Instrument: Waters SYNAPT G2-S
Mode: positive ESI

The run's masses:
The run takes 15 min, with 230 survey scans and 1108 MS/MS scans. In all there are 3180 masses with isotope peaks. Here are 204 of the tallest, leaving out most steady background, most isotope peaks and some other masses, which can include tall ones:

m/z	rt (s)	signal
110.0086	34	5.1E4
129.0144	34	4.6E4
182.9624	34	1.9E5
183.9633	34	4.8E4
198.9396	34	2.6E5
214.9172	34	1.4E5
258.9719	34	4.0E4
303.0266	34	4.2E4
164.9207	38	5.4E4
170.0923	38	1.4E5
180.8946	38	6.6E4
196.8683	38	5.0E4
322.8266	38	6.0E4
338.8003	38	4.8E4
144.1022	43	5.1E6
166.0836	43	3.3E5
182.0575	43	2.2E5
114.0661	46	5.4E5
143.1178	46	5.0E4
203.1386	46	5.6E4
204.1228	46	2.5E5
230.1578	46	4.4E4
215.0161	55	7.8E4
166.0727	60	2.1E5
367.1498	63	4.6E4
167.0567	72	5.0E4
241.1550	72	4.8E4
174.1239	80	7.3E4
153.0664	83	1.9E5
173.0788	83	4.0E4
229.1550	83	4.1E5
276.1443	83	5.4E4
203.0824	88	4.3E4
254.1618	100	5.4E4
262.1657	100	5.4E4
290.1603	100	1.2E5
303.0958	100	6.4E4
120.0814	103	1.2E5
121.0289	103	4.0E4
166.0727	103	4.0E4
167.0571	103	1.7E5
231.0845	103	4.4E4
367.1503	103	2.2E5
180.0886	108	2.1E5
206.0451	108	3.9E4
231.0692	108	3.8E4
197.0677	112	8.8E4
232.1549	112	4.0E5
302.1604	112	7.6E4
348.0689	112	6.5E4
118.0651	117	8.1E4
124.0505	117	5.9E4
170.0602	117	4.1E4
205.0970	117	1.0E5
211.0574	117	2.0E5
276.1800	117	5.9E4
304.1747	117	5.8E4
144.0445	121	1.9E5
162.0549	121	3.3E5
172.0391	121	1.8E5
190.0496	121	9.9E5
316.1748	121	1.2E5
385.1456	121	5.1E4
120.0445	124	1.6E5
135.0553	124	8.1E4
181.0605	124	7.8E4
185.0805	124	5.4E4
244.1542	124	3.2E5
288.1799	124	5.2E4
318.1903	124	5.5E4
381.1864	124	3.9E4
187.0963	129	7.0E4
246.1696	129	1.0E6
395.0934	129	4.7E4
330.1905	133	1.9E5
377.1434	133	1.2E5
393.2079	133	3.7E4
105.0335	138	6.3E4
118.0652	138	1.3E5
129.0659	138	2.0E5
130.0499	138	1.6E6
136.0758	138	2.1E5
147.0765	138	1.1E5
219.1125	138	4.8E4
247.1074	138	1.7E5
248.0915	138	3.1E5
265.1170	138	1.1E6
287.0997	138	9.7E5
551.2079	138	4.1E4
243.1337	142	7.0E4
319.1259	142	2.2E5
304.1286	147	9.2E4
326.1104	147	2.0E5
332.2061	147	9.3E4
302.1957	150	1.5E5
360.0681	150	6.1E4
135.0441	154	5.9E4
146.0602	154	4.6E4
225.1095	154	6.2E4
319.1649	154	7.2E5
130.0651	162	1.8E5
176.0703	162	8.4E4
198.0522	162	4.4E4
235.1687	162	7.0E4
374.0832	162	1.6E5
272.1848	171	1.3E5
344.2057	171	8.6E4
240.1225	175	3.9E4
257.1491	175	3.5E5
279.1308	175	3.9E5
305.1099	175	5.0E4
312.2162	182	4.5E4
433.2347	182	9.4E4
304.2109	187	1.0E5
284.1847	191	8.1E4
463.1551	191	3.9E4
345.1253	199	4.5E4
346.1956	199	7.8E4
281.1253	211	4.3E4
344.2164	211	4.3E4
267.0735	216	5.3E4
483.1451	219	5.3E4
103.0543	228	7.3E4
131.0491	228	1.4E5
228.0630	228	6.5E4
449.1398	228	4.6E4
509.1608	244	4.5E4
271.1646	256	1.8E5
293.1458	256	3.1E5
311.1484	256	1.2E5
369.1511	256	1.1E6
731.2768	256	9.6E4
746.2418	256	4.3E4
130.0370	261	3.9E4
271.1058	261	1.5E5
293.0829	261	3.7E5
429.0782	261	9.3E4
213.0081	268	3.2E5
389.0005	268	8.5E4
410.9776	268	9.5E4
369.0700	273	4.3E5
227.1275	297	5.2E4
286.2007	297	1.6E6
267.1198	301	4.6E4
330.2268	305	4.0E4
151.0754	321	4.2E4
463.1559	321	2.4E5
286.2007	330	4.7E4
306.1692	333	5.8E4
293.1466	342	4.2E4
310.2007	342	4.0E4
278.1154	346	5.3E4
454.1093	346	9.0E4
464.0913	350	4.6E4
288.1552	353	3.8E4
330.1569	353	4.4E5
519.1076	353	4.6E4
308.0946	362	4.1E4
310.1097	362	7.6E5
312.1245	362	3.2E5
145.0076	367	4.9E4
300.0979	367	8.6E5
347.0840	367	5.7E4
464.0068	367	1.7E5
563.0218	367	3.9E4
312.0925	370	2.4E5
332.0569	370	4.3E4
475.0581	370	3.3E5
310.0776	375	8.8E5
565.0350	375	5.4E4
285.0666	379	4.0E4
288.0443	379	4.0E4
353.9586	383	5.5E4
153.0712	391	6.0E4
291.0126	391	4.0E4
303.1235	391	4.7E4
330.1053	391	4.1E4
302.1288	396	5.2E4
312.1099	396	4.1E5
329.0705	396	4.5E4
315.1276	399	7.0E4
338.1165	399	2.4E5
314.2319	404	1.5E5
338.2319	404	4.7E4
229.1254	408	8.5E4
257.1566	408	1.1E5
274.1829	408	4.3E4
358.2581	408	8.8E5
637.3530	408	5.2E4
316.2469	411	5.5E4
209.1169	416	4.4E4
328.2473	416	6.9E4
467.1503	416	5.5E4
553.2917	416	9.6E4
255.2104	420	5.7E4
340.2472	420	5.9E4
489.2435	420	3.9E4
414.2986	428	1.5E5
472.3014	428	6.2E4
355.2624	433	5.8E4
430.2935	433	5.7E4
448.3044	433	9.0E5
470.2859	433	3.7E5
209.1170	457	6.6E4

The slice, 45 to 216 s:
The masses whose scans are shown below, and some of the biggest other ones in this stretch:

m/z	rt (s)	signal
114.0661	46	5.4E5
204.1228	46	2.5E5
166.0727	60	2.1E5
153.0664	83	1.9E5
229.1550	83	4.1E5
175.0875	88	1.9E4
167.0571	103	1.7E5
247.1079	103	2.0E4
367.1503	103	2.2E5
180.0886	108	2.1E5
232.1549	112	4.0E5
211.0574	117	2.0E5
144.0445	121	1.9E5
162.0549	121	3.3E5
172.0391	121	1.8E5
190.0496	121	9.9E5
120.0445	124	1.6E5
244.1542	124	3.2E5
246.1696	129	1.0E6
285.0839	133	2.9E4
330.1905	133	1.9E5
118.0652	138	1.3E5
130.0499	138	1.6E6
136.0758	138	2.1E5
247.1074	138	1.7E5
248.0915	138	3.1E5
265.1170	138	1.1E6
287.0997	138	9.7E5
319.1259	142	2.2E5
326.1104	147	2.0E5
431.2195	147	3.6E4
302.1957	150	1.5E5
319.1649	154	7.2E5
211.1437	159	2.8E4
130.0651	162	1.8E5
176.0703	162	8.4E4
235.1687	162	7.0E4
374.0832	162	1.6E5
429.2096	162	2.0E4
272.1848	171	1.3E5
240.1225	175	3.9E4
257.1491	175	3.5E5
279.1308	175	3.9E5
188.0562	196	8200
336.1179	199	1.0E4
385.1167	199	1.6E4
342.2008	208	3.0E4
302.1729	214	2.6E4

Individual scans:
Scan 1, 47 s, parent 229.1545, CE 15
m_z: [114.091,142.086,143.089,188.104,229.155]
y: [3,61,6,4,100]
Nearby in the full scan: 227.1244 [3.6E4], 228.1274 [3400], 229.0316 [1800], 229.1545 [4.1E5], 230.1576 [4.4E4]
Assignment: [M]+ of C11H21N2O3; best candidate, uncertain: Tmap, CC(C(=O)N1CCCC1C(=O)[O-])[N+](C)(C)C. This scan alone may not settle the call. Confidence 0.63.
Ranked candidates for C11H20N2O3 [M]+:
  Tmap, CC(C(=O)N1CCCC1C(=O)[O-])[N+](C)(C)C: 0.63
  something else: 0.37
Peak formulas, by exact mass:
  114.091: C6H12NO+
  142.086: C7H12NO2+
  229.155: C11H21N2O3+ (precursor)

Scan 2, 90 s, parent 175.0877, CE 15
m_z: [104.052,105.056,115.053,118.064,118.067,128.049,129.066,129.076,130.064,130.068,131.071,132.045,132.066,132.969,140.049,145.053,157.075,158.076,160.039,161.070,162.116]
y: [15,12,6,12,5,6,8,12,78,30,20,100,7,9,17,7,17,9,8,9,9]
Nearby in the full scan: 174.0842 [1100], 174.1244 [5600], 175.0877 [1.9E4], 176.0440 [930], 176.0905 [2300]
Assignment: Composition C10H11N2O+; not identified further. Possibly formed in the source. Confidence 0.94.
Peak formulas, by exact mass:
  115.053: C9H7+
  118.064: C8H8N+
  128.049: C9H6N+
  132.045: C8H6NO+
  140.049: C10H6N+
  157.075: C10H9N2+
  161.070: C9H9N2O+

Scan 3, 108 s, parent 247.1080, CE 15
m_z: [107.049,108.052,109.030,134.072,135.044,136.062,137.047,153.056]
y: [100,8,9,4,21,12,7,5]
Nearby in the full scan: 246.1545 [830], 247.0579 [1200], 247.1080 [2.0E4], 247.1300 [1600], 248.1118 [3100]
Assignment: Composition C13H15N2O3+; not identified further. Confidence 0.95.
Peak formulas, by exact mass:
  107.049: C7H7O+
  109.030: C6H5O2+
  135.044: C8H7O2+
  153.056: C8H9O3+

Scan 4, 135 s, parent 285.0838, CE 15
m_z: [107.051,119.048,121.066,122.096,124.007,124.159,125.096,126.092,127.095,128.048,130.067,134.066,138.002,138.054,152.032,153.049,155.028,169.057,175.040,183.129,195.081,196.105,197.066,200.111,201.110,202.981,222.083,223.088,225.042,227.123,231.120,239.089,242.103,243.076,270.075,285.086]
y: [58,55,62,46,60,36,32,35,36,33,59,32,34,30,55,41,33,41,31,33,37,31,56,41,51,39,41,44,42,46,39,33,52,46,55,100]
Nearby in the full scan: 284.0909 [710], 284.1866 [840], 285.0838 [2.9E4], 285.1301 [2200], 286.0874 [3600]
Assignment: Best ion formula, uncertain: C13H14N2NaO4+. This scan alone may not settle the call. Some main peaks are unassigned, so the spectrum may be mixed.

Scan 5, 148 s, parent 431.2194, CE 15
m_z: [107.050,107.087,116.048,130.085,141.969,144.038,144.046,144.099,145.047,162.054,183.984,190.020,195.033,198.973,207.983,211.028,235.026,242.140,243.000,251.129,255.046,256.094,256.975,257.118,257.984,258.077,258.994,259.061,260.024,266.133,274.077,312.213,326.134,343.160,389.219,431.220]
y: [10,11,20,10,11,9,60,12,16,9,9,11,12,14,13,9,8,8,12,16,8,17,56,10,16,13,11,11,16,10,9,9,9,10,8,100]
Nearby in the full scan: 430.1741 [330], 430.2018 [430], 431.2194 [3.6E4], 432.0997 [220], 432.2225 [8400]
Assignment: By mass alone: 107.087 C8H11+, 107.050 C7H7O+. Formula: undetermined. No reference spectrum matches.

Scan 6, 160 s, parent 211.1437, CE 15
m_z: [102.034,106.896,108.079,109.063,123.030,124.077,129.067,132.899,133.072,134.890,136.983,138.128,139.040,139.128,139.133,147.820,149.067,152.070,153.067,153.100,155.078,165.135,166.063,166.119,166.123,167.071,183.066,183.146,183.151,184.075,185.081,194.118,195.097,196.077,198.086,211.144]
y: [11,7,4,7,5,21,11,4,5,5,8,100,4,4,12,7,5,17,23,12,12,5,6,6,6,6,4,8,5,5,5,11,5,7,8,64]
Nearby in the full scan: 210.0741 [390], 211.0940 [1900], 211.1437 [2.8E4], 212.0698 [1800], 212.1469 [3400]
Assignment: Composition C11H19N2O2+; not identified further. Confidence 0.96.
Ranked candidates for C11H18N2O2 [M+H]+:
  Cyclo(proline-leucine), CC(C)CC1NC(=O)C2CCCN2C1=O: 0.21
  something else: 0.79
Peak formulas, by exact mass:
  102.034: C7H4N+
  138.128: C9H16N+
  152.070: C8H10NO2+
  153.067: C7H9N2O2+
  166.123: C10H16NO+
  194.118: C11H16NO2+
  211.144: C11H19N2O2+ (precursor)

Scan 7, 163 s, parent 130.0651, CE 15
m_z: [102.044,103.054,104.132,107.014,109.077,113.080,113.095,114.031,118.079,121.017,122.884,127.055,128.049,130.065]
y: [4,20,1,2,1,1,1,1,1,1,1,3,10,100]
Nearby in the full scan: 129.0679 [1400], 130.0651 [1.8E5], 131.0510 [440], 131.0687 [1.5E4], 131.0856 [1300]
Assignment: Composition C9H8N+; not identified further. Confidence 0.99.
Peak formulas, by exact mass:
  103.054: C8H7+
  130.065: C9H8N+ (precursor)

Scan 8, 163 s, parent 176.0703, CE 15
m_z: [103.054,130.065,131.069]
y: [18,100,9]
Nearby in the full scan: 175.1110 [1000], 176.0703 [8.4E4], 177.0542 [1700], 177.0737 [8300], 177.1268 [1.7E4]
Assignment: Composition C10H10NO2+; not identified further. Confidence 1.00.
Peak formulas, by exact mass:
  103.054: C8H7+
  130.065: C9H8N+

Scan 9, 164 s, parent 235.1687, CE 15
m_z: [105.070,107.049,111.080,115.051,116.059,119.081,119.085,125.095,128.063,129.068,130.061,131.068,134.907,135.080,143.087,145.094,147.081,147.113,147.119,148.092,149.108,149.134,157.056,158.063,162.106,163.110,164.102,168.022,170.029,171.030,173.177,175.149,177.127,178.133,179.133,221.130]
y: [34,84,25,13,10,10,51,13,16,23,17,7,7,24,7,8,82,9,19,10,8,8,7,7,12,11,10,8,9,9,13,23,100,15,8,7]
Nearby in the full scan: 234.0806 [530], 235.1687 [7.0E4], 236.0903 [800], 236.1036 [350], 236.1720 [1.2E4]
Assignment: Composition C15H23O2+; not identified further. Confidence 0.99.
Peak formulas, by exact mass:
  105.070: C8H9+
  107.049: C7H7O+
  111.080: C7H11O+
  119.085: C9H11+
  135.080: C9H11O+
  147.081: C10H11O+
  175.149: C13H19+
  177.127: C12H17O+

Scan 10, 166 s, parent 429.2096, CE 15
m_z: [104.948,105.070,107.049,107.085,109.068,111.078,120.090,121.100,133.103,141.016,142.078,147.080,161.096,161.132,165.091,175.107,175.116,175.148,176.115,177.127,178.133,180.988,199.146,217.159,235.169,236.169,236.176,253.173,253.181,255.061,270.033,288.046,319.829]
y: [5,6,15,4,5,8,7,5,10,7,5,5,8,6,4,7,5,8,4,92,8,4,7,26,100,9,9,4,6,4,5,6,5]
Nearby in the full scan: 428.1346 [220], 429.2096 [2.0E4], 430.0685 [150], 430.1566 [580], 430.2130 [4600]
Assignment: Likely formula C21H32O9 ([M+H]+, ion C21H33O9+). Confidence 0.92.
Peak formulas, by exact mass:
  105.070: C8H9+
  107.049: C7H7O+
  107.085: C8H11+
  121.100: C9H13+
  133.103: C10H13+
  147.080: C10H11O+
  161.096: C11H13O+
  161.132: C12H17+
  165.091: C10H13O2+
  175.148: C13H19+
  177.127: C12H17O+
  217.159: C15H21O+
  235.169: C15H23O2+
  253.181: C15H25O3+

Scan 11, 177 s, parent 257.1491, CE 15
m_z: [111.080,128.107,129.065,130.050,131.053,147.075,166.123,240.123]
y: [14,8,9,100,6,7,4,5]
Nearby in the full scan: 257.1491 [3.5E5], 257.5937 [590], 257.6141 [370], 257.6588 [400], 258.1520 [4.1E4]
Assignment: Composition C12H21N2O4+; not identified further. Confidence 0.99.
Peak formulas, by exact mass:
  111.080: C7H11O+
  128.107: C7H14NO+
  129.065: C5H9N2O2+
  130.050: C5H8NO3+
  147.075: C5H11N2O3+
  166.123: C10H16NO+
  240.123: C12H18NO4+

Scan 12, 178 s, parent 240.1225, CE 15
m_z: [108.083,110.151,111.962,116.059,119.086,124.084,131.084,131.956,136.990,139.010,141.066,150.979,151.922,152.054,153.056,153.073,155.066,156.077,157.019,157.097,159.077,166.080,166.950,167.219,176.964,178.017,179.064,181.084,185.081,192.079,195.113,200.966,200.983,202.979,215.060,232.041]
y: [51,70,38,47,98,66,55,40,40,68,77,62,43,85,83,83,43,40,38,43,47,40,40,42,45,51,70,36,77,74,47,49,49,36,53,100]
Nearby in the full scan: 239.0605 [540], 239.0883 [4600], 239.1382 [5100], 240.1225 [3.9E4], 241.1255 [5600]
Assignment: Elutes with scan 11, and the two masses fit one molecule, C12H20N2O4, as [M+H]+ there and [M+H-NH3]+ here. The ion is then C12H18NO4+.

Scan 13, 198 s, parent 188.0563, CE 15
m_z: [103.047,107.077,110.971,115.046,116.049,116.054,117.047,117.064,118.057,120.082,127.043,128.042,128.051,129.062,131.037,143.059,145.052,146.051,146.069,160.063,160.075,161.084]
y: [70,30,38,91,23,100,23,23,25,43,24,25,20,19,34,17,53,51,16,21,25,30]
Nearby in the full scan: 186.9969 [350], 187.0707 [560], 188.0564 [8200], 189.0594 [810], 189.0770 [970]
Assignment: Formula: undetermined. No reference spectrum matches.

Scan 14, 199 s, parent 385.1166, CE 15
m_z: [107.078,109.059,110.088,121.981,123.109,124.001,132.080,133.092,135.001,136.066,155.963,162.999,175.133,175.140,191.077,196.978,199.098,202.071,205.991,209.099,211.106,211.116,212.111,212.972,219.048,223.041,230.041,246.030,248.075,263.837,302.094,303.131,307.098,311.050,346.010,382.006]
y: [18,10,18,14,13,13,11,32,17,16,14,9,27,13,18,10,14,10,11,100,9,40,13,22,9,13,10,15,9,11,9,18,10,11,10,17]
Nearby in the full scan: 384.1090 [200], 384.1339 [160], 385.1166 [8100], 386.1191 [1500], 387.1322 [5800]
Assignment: Formula candidates: C15H21N4O6S+, score 0.13. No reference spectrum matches.

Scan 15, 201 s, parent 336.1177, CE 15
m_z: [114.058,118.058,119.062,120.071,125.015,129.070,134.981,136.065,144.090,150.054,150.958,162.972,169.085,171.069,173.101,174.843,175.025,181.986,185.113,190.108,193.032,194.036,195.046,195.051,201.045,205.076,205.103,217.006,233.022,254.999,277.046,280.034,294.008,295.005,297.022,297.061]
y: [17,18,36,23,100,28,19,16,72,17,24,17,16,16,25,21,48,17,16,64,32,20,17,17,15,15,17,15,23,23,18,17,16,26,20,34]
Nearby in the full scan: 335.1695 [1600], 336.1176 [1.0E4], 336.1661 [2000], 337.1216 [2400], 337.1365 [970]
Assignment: Mass differences fit C3H9N to 277.046. By mass alone: 129.070 C10H9+. Formula: undetermined. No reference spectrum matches.

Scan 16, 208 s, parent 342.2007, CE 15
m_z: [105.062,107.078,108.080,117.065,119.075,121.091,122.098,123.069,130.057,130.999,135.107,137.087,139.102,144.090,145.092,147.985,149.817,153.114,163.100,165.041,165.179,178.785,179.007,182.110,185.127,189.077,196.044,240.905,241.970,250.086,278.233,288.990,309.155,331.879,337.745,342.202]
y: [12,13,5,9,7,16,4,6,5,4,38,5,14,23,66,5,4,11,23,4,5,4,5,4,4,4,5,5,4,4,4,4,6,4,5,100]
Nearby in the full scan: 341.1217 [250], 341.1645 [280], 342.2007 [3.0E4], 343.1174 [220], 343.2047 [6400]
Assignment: By mass alone: 117.065 C4H9N2O2+. Formula: undetermined. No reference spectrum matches.

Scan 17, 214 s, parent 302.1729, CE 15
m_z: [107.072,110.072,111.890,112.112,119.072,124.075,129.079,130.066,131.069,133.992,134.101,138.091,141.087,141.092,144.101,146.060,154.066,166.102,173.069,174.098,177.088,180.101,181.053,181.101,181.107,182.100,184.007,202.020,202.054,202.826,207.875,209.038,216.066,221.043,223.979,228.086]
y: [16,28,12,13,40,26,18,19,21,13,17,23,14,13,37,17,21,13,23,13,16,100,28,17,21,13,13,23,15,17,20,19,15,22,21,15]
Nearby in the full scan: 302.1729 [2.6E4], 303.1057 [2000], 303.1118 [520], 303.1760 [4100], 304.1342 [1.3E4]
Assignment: By mass alone: 130.066 C9H8N+, 112.112 C7H14N+. Formula candidates: C18H24NO3+, score 0.23. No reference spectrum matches.

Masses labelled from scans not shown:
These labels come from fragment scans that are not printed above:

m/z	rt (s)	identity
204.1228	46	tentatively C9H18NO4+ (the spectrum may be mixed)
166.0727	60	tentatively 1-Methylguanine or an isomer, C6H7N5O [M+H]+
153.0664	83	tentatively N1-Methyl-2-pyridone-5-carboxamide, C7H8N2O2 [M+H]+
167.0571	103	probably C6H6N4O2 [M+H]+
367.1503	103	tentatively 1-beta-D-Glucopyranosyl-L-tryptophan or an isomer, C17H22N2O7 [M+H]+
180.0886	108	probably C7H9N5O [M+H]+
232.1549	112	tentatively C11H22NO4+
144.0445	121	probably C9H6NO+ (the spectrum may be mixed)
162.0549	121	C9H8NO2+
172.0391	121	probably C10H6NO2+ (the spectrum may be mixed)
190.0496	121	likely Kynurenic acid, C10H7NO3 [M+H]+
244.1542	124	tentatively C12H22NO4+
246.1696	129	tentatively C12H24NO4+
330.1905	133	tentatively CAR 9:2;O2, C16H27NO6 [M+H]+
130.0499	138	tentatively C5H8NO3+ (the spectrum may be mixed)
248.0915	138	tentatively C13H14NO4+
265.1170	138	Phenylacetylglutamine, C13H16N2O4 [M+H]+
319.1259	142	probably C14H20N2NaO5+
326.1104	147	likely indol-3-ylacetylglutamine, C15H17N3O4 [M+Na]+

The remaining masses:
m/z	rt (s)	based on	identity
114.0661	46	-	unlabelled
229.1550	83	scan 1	tentatively Tmap, C11H21N2O3 [M]+
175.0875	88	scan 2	probably C10H11N2O+
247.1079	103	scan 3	C13H15N2O3+
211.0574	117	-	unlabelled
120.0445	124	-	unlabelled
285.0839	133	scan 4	tentatively C13H14N2NaO4+ (the spectrum may be mixed)
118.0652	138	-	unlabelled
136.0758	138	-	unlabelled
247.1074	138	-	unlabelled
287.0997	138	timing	probably [M+Na]+ of the molecule that gives 265.1170 (Phenylacetylglutamine)
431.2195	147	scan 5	unlabelled
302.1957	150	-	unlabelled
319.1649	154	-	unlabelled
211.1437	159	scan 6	C11H19N2O2+
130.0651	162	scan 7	C9H8N+
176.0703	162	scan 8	C10H10NO2+
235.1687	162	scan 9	C15H23O2+
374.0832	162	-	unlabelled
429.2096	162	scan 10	probably C21H32O9 [M+H]+
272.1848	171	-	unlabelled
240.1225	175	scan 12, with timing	probably [M+H-NH3]+ of the molecule that gives 257.1491 (C12H20N2O4)
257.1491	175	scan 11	C12H21N2O4+, which with 279.1308 and 240.1225 fits [M+H]+ of C12H20N2O4
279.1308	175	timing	probably [M+Na]+ of the molecule that gives 257.1491 (C12H20N2O4)
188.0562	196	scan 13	unlabelled
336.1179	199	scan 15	unlabelled
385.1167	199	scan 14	unlabelled
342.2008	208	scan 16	unlabelled
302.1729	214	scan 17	unlabelled

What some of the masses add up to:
- At 138 s, 2 masses probably come from one molecule, Phenylacetylglutamine (C13H16N2O4): 265.1170 [M+H]+ and 287.0997 [M+Na]+.
- At 175 s, 3 masses probably come from one molecule, C12H20N2O4: 257.1491 [M+H]+, 279.1308 [M+Na]+ and 240.1225 [M+H-NH3]+.